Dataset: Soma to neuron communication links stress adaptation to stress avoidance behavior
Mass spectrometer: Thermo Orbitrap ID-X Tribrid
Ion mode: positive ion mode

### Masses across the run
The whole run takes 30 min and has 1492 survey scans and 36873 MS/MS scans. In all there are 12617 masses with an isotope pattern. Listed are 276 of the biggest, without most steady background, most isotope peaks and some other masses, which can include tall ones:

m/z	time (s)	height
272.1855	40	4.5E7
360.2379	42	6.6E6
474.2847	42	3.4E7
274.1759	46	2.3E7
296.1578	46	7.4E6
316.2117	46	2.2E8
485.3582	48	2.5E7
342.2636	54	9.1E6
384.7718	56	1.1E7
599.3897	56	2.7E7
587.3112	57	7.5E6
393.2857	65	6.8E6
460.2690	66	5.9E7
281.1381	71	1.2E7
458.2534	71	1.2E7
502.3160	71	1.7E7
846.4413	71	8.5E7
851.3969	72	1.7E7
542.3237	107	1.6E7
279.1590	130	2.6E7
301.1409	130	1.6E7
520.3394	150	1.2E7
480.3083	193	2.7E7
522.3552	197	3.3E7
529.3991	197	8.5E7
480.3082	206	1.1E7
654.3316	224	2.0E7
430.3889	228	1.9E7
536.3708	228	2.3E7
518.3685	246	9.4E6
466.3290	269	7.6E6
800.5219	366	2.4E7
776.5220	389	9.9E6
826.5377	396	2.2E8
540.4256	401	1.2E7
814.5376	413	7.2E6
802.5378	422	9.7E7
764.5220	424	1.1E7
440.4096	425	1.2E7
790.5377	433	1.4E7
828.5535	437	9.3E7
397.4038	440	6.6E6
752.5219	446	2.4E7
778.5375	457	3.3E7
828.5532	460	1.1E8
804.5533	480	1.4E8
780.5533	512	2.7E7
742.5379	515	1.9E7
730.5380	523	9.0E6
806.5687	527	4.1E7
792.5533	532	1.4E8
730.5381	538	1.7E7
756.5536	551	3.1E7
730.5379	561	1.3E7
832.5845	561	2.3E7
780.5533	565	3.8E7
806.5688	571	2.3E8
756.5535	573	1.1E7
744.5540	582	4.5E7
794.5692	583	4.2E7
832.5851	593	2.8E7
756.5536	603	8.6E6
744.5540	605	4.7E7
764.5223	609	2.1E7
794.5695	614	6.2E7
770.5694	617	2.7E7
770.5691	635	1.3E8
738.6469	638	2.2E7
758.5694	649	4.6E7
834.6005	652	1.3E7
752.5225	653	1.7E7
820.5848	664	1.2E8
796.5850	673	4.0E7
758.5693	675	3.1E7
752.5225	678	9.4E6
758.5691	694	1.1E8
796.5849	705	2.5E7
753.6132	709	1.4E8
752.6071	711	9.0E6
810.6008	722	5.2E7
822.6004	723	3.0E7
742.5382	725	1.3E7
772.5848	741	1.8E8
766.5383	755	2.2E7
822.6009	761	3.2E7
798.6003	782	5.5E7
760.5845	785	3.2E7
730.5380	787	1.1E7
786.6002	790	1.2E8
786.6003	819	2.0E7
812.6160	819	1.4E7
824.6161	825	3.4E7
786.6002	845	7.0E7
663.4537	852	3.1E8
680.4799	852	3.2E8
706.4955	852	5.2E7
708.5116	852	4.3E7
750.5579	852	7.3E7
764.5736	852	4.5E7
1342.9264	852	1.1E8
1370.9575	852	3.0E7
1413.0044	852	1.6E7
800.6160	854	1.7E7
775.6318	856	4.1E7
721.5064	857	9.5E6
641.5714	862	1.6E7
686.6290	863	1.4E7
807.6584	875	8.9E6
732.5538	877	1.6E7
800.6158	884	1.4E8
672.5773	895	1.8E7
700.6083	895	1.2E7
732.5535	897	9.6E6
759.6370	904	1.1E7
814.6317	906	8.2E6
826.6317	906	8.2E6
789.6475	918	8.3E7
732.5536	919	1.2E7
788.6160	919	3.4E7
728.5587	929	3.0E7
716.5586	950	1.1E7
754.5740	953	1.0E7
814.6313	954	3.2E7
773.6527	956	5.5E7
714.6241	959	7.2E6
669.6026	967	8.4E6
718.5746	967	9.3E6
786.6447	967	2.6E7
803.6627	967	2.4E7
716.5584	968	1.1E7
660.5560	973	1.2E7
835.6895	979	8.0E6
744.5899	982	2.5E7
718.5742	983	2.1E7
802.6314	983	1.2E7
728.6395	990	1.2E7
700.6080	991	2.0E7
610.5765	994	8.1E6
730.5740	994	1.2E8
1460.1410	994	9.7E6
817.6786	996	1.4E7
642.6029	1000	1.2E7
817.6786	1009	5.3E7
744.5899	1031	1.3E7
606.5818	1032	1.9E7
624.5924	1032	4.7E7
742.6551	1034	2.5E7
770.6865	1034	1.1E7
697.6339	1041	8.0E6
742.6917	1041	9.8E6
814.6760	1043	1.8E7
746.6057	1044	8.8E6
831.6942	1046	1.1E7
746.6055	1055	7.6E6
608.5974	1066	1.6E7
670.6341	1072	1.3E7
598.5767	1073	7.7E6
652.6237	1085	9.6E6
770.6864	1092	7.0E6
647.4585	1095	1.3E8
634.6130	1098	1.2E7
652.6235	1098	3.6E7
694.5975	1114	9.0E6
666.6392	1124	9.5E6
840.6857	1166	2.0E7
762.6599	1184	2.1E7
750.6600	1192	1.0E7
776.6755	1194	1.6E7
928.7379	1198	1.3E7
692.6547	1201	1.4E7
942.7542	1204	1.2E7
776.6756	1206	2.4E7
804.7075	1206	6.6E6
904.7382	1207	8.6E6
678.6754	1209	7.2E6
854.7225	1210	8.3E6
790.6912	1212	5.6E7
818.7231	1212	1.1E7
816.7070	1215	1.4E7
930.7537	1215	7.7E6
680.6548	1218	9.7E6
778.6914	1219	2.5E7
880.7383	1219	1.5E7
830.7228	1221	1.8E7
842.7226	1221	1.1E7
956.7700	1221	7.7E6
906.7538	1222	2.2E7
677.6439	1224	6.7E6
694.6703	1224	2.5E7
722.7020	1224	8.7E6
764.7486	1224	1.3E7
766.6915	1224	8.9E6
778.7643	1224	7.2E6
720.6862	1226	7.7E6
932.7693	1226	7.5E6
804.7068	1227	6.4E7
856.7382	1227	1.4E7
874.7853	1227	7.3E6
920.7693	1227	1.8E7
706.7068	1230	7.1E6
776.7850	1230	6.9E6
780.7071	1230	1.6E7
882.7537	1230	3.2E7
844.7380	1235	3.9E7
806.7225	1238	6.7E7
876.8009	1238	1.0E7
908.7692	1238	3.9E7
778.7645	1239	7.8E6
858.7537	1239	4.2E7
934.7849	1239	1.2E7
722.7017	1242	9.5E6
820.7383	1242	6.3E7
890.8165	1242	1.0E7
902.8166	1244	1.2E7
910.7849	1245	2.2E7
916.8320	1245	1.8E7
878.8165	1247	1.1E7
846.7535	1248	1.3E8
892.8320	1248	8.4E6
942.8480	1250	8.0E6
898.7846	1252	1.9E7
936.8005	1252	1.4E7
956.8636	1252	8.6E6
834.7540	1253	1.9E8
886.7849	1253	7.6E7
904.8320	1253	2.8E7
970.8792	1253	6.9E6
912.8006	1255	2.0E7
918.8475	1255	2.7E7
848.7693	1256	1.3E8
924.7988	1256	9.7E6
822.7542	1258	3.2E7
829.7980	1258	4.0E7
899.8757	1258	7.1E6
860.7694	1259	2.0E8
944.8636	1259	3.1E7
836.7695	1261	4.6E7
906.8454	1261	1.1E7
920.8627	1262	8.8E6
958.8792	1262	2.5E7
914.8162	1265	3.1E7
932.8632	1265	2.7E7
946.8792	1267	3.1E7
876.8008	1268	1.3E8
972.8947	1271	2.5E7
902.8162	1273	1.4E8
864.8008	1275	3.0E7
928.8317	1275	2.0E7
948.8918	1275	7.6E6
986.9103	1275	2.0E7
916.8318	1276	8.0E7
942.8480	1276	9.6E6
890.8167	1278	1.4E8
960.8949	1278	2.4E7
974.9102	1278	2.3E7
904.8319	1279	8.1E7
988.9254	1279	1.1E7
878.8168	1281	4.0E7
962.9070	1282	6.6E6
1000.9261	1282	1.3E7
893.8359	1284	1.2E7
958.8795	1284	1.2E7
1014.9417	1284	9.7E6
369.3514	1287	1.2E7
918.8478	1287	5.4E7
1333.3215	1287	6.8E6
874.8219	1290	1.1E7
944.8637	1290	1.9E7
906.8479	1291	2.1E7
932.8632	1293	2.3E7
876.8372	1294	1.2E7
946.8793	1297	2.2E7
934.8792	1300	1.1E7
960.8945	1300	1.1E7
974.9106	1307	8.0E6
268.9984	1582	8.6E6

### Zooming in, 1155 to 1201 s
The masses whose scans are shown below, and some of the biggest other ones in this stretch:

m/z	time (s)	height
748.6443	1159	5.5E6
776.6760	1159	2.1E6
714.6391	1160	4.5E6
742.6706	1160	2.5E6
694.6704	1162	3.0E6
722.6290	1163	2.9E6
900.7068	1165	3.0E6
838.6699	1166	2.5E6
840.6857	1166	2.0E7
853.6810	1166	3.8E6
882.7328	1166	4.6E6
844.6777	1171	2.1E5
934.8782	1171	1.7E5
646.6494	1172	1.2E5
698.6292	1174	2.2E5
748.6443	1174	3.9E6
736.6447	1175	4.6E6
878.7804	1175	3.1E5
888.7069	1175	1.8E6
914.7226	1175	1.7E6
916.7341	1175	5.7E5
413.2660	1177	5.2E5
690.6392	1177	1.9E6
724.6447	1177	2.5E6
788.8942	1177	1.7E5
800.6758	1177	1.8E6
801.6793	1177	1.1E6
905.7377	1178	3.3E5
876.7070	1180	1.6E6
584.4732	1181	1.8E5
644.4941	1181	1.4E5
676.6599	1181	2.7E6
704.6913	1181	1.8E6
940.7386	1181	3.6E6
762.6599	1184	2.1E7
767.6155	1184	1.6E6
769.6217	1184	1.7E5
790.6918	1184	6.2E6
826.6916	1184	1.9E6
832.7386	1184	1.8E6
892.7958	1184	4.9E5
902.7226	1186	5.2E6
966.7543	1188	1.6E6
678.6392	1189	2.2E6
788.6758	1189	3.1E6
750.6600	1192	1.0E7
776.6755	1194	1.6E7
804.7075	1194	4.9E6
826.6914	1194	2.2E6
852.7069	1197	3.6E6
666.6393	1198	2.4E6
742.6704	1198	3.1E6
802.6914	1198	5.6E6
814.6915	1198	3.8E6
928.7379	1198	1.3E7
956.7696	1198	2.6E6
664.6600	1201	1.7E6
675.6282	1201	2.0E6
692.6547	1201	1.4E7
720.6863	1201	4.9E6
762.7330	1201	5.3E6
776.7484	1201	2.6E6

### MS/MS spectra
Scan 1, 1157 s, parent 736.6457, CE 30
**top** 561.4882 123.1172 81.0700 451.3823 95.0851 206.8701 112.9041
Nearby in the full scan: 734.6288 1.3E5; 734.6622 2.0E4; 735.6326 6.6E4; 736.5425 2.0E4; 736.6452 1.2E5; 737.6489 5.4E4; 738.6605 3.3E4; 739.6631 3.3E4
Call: Best ion formula, uncertain: C45H86NO6+.
Peaks: m/z 561.4882 C36H65O4+ (loss of C9H21NO2); m/z 123.1172 C9H15+; m/z 95.0851 C7H11+; m/z 81.0700 C6H9+

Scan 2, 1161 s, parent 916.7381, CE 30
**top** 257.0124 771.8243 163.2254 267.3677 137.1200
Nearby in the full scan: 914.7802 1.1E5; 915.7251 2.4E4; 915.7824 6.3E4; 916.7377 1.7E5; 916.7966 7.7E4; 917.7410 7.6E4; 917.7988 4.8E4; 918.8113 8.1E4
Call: Composition C59H98NO6+; not identified further. This scan alone may not settle the call. Much of the strong signal is not assigned to this ion.

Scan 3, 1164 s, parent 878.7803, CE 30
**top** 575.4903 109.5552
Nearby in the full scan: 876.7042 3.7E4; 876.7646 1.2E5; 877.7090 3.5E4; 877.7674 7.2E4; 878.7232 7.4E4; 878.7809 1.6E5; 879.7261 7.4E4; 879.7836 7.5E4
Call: Best ion formula, uncertain: C54H104NO7+. Class: Glycerolipids. This scan alone may not settle the call.
Peaks: m/z 575.4903 C36H65NO4+•

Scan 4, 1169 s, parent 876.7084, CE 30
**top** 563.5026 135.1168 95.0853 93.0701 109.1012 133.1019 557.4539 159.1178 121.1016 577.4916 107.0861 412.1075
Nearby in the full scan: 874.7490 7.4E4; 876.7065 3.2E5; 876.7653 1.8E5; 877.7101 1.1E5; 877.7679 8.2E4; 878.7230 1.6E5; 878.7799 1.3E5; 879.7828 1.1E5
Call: Best ion formula, uncertain: C56H94NO6+.
Peaks: m/z 563.5026 C36H67O4+; m/z 557.4539 C36H61O4+; m/z 135.1168 C10H15+; m/z 133.1019 C10H13+; m/z 121.1016 C9H13+; m/z 109.1012 C8H13+; m/z 107.0861 C8H11+; m/z 95.0853 C7H11+; m/z 93.0701 C7H9+

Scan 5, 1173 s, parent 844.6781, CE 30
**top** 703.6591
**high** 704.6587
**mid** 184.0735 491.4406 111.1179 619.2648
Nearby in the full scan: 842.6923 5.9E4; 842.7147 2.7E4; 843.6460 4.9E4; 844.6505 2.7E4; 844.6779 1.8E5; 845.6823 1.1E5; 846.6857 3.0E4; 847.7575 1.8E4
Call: Composition C48H95NO8P+; not identified further.
Peaks: m/z 703.6591 C46H87O4+ (loss of C2H8NO4P); m/z 184.0735 C5H15NO4P+

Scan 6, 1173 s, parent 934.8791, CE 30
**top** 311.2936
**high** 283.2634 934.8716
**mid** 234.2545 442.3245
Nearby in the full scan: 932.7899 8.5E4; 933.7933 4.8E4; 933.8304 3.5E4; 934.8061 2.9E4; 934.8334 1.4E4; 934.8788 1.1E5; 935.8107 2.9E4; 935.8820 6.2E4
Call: Best ion formula, uncertain: C59H116NO6+.
Peaks: m/z 934.8716 C59H116NO6+ precursor; m/z 311.2936 C20H39O2+; m/z 283.2634 C18H35O2+

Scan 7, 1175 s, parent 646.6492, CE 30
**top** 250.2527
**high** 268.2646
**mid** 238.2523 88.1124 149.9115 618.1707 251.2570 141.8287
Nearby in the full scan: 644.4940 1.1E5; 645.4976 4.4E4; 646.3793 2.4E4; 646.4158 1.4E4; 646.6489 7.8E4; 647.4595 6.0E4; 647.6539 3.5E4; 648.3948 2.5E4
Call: [M+H-H2O]+ of Cer 43:1;O2, C43H85NO3.
Peaks: m/z 250.2527 C17H32N+; m/z 238.2523 C16H32N+; m/z 88.1124 C5H14N+

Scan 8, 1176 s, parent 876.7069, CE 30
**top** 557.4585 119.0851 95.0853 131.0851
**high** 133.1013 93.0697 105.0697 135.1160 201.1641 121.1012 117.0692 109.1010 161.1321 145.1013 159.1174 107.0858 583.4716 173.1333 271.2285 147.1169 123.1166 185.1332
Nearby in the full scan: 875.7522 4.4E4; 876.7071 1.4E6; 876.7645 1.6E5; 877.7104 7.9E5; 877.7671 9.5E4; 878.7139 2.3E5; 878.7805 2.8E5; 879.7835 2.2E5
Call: Composition C56H94NO6+; not identified further. Class: Glycerolipids.
Peaks: m/z 583.4716 C38H63O4+; m/z 557.4585 C39H59NO+•; m/z 271.2285 C19H29N+•; m/z 201.1641 C15H21+; m/z 161.1321 C12H17+; m/z 159.1174 C12H15+; m/z 147.1169 C11H15+; m/z 145.1013 C11H13+; m/z 135.1160 C10H15+; m/z 133.1013 C10H13+; m/z 131.0851 C10H11+; m/z 123.1166 C9H15+; m/z 121.1012 C9H13+; m/z 119.0851 C9H11+; m/z 117.0692 C9H9+; m/z 109.1010 C8H13+; m/z 107.0858 C8H11+; m/z 105.0697 C8H9+; m/z 95.0853 C7H11+; m/z 93.0697 C7H9+

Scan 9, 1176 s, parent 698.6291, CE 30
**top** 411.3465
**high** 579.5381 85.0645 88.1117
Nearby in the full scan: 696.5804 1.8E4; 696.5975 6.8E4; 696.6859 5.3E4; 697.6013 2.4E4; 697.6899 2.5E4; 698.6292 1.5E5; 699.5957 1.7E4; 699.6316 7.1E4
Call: Composition C42H84NO6+; not identified further.
Peaks: m/z 411.3465 C25H47O4+; m/z 85.0645 C5H9O+

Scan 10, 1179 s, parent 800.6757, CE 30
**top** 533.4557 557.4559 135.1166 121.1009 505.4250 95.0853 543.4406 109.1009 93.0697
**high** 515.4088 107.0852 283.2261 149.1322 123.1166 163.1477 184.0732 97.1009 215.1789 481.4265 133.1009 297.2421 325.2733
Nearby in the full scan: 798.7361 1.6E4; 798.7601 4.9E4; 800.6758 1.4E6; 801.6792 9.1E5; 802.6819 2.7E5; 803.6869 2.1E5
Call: Composition C50H90NO6+; not identified further.
Peaks: m/z 557.4559 C36H61O4+; m/z 543.4406 C35H59O4+; m/z 533.4557 C34H61O4+; m/z 515.4088 C33H55O4+; m/z 505.4250 C32H57O4+; m/z 481.4265 C33H55NO+•; m/z 325.2733 C20H37O3+; m/z 297.2421 C18H33O3+; m/z 283.2261 C17H31O3+; m/z 215.1789 C16H23+; m/z 163.1477 C12H19+; m/z 149.1322 C11H17+; m/z 135.1166 C10H15+; m/z 133.1009 C10H13+; m/z 123.1166 C9H15+; m/z 121.1009 C9H13+; m/z 109.1009 C8H13+; m/z 107.0852 C8H11+; m/z 97.1009 C7H13+; m/z 95.0853 C7H11+; m/z 93.0697 C7H9+

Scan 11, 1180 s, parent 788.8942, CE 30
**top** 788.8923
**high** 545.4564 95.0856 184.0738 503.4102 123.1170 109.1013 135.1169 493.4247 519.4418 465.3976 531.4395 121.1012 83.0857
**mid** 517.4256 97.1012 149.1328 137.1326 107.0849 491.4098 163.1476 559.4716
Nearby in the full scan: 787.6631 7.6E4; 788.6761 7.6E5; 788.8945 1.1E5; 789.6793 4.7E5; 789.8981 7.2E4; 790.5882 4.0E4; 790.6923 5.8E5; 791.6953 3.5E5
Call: Small ions: 163.1476 C12H19+, 137.1326 C10H17+, 135.1169 C10H15+, 123.1170 C9H15+, 121.1012 C9H13+, 109.1013 C8H13+, 107.0849 C8H11+, 97.1012 C7H13+, 95.0856 C7H11+, 83.0857 C6H11+. Formula: undetermined. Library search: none. The spectrum may be mixed.

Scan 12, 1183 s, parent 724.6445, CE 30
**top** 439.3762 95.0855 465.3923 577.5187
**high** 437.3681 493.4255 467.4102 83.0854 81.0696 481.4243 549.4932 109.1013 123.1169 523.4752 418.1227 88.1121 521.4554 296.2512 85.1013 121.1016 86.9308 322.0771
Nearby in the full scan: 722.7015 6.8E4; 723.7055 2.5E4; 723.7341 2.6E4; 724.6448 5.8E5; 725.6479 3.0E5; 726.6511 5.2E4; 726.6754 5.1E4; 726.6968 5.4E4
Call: Composition C44H86NO6+; not identified further. Class: Glycerolipids.
Peaks: m/z 577.5187 C37H69O4+ (loss of C7H17NO2); m/z 521.4554 C33H61O4+; m/z 493.4255 C31H57O4+; m/z 481.4243 C30H57O4+; m/z 465.3923 C29H53O4+; m/z 439.3762 C27H51O4+; m/z 123.1169 C9H15+; m/z 121.1016 C9H13+; m/z 109.1013 C8H13+; m/z 95.0855 C7H11+; m/z 85.1013 C6H13+; m/z 83.0854 C6H11+; m/z 81.0696 C6H9+

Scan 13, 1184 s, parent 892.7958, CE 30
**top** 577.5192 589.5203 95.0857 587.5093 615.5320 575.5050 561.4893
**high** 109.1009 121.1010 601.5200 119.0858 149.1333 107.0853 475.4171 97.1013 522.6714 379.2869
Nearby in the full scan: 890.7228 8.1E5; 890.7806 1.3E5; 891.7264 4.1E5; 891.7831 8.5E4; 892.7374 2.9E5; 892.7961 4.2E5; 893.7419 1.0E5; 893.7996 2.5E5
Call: Composition C55H106NO7+; not identified further.
Peaks: m/z 577.5192 C37H69O4+; m/z 475.4171 C34H53N+•; m/z 379.2869 C26H37NO+•; m/z 121.1010 C9H13+; m/z 119.0858 C9H11+; m/z 109.1009 C8H13+; m/z 107.0853 C8H11+; m/z 97.1013 C7H13+; m/z 95.0857 C7H11+

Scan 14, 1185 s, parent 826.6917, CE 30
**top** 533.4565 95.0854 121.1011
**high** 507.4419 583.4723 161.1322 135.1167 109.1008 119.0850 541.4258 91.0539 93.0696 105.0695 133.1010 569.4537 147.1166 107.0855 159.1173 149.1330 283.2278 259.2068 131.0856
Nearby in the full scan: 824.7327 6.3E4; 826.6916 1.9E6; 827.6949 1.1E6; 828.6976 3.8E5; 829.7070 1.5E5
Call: Composition C52H92NO6+; not identified further. Class: Glycerolipids.
Peaks: m/z 583.4723 C38H63O4+; m/z 569.4537 C37H61O4+; m/z 533.4565 C34H61O4+; m/z 507.4419 C35H57NO+•; m/z 161.1322 C12H17+; m/z 159.1173 C12H15+; m/z 149.1330 C11H17+; m/z 147.1166 C11H15+; m/z 135.1167 C10H15+; m/z 133.1010 C10H13+; m/z 131.0856 C10H11+; m/z 121.1011 C9H13+; m/z 119.0850 C9H11+; m/z 109.1008 C8H13+; m/z 107.0855 C8H11+; m/z 105.0695 C8H9+; m/z 95.0854 C7H11+; m/z 93.0696 C7H9+; m/z 91.0539 C7H7+

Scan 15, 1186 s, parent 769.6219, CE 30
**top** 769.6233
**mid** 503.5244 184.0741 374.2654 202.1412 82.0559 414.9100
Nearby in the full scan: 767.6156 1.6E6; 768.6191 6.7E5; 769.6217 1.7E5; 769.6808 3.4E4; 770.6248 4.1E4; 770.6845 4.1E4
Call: Precursor ion composition C44H86N2O6P+; no structure assigned.

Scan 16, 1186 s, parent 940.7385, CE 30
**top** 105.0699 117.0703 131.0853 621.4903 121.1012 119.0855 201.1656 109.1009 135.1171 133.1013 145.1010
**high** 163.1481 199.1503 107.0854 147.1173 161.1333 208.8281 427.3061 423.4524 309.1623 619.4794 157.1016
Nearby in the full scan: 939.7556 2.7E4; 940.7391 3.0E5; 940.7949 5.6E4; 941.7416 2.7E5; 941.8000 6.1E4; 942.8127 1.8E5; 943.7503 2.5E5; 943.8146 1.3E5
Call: Composition C61H98NO6+; not identified further. Class: Glycerolipids.
Peaks: m/z 621.4903 C44H63NO+•; m/z 619.4794 C37H65NO6+•; m/z 427.3061 C27H41NO3+•; m/z 309.1623 C24H21+; m/z 163.1481 C12H19+; m/z 157.1016 C12H13+; m/z 147.1173 C11H15+; m/z 145.1010 C11H13+; m/z 135.1171 C10H15+; m/z 133.1013 C10H13+; m/z 131.0853 C10H11+; m/z 121.1012 C9H13+; m/z 119.0855 C9H11+; m/z 117.0703 C9H9+; m/z 109.1009 C8H13+; m/z 107.0854 C8H11+; m/z 105.0699 C8H9+

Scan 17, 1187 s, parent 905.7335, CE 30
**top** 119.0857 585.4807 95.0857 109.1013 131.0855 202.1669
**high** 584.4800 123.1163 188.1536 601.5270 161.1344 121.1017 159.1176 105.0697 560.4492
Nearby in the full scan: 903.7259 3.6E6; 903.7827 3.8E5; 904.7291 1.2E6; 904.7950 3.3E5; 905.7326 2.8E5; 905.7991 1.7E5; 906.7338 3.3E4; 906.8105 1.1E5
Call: Composition C57H97N2O6+; not identified further. This ion alone may not settle the call.
Peaks: m/z 584.4800 C41H62NO+; m/z 131.0855 C10H11+; m/z 123.1163 C9H15+; m/z 121.1017 C9H13+; m/z 119.0857 C9H11+; m/z 109.1013 C8H13+; m/z 105.0697 C8H9+; m/z 95.0857 C7H11+

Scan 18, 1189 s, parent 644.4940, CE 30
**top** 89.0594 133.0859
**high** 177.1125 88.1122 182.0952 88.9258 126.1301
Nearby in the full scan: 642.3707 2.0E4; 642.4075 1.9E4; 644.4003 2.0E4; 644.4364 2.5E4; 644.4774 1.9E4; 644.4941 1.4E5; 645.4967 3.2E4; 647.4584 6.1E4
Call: Composition C32H70NO11+; not identified further.
Peaks: m/z 182.0952 C13H12N+; m/z 177.1125 C8H17O4+; m/z 133.0859 C6H13O3+; m/z 89.0594 C4H9O2+

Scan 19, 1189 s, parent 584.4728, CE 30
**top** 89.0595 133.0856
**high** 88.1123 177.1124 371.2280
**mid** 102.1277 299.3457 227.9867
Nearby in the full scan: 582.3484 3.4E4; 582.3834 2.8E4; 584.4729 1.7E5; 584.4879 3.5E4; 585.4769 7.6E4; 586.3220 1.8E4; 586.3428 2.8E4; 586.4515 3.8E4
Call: Composition C30H66NO9+; not identified further.
Peaks: m/z 371.2280 C16H35O9+; m/z 177.1124 C8H17O4+; m/z 133.0856 C6H13O3+; m/z 89.0595 C4H9O2+

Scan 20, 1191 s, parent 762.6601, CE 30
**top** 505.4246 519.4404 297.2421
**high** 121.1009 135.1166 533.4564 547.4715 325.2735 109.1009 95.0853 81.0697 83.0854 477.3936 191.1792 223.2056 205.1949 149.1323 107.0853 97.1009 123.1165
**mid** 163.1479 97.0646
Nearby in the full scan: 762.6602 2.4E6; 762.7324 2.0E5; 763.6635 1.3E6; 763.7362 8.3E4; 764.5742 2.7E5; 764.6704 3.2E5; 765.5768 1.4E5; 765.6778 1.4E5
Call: Composition C47H88NO6+; not identified further.
Peaks: m/z 547.4715 C35H63O4+; m/z 533.4564 C34H61O4+; m/z 519.4404 C33H59O4+; m/z 505.4246 C32H57O4+; m/z 477.3936 C30H53O4+; m/z 325.2735 C20H37O3+; m/z 297.2421 C18H33O3+; m/z 223.2056 C15H27O+; m/z 205.1949 C15H25+; m/z 191.1792 C14H23+; m/z 163.1479 C12H19+; m/z 149.1323 C11H17+; m/z 135.1166 C10H15+; m/z 123.1165 C9H15+; m/z 121.1009 C9H13+; m/z 109.1009 C8H13+; m/z 107.0853 C8H11+; m/z 97.1009 C7H13+; m/z 97.0646 C6H9O+; m/z 95.0853 C7H11+; m/z 83.0854 C6H11+; m/z 81.0697 C6H9+

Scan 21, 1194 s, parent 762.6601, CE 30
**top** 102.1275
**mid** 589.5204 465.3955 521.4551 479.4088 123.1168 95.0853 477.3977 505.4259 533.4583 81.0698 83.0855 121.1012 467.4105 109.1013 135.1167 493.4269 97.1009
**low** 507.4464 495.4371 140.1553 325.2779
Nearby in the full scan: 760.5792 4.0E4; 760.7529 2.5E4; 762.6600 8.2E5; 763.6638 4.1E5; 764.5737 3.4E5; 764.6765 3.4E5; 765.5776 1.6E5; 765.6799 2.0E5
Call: Composition C47H88NO6+; not identified further.
Peaks: m/z 521.4551 C33H61O4+; m/z 479.4088 C30H55O4+; m/z 135.1167 C10H15+; m/z 123.1168 C9H15+; m/z 121.1012 C9H13+; m/z 109.1013 C8H13+; m/z 97.1009 C7H13+; m/z 95.0853 C7H11+; m/z 83.0855 C6H11+; m/z 81.0698 C6H9+

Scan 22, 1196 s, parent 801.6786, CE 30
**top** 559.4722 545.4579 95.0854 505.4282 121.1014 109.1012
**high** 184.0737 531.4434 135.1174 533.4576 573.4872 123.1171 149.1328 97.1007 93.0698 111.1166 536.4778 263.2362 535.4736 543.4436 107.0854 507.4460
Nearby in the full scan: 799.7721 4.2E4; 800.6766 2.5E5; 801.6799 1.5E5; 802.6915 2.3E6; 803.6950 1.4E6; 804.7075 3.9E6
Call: Small ions: 123.1171 C9H15+, 121.1014 C9H13+, 111.1166 C8H15+, 109.1012 C8H13+, 107.0854 C8H11+, 97.1007 C7H13+, 95.0854 C7H11+, 93.0698 C7H9+. Formula: undetermined. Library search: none.

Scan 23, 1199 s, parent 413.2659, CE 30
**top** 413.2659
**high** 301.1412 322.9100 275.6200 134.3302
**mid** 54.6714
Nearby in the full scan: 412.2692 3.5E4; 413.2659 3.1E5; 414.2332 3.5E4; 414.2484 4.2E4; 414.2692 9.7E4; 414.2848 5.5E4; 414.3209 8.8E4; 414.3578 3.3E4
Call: Composition C24H38NaO4+; not identified further. This scan alone may not settle the call.

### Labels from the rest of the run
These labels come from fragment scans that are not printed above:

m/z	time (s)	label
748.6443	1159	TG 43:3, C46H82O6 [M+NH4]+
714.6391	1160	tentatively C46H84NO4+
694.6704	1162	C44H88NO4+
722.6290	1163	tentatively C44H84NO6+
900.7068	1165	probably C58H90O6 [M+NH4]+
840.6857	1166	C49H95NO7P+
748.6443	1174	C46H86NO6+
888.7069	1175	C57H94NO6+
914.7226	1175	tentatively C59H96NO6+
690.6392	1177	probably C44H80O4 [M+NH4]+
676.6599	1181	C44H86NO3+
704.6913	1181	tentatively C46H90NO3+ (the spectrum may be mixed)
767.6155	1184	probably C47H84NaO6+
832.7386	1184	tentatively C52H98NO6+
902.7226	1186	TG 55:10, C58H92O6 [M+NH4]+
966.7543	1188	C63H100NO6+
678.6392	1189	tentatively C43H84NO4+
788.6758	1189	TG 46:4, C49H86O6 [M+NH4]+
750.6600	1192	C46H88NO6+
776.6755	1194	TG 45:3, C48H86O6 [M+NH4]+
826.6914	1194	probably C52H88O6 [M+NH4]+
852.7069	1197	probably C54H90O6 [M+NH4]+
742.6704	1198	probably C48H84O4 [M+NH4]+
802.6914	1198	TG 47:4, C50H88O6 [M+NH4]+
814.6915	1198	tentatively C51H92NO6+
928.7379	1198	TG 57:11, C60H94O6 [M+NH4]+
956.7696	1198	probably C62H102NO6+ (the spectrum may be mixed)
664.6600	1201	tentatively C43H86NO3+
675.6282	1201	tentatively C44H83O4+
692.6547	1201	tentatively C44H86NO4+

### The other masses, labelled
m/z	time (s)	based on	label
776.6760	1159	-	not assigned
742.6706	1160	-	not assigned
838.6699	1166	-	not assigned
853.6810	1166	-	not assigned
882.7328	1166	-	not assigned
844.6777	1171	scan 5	C48H95NO8P+
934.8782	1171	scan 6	tentatively C59H116NO6+
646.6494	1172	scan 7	Cer 43:1;O2, C43H85NO3 [M+H-H2O]+
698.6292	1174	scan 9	C42H84NO6+
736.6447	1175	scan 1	tentatively C45H86NO6+
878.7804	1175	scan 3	tentatively C54H104NO7+
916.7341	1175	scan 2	probably C59H98NO6+ (the spectrum may be mixed)
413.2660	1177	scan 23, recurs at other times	probably C24H38NaO4+ (perhaps background, or a peak's tail)
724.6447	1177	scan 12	C44H86NO6+
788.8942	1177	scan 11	not assigned
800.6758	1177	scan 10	C50H90NO6+
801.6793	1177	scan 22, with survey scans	probably an isotope peak of 800.6758
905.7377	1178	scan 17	probably C57H97N2O6+
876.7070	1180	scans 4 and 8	tentatively C56H94NO6+
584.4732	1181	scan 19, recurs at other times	C30H66NO9+ (perhaps background, or a peak's tail)
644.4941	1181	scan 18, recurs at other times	C32H70NO11+ (perhaps background, or a peak's tail)
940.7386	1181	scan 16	C61H98NO6+
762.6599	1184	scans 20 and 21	C47H88NO6+
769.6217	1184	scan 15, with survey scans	probably an isotope peak of 767.6155, and not the ion that its scan alone suggests
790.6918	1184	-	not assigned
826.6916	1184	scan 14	C52H92NO6+
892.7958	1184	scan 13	C55H106NO7+
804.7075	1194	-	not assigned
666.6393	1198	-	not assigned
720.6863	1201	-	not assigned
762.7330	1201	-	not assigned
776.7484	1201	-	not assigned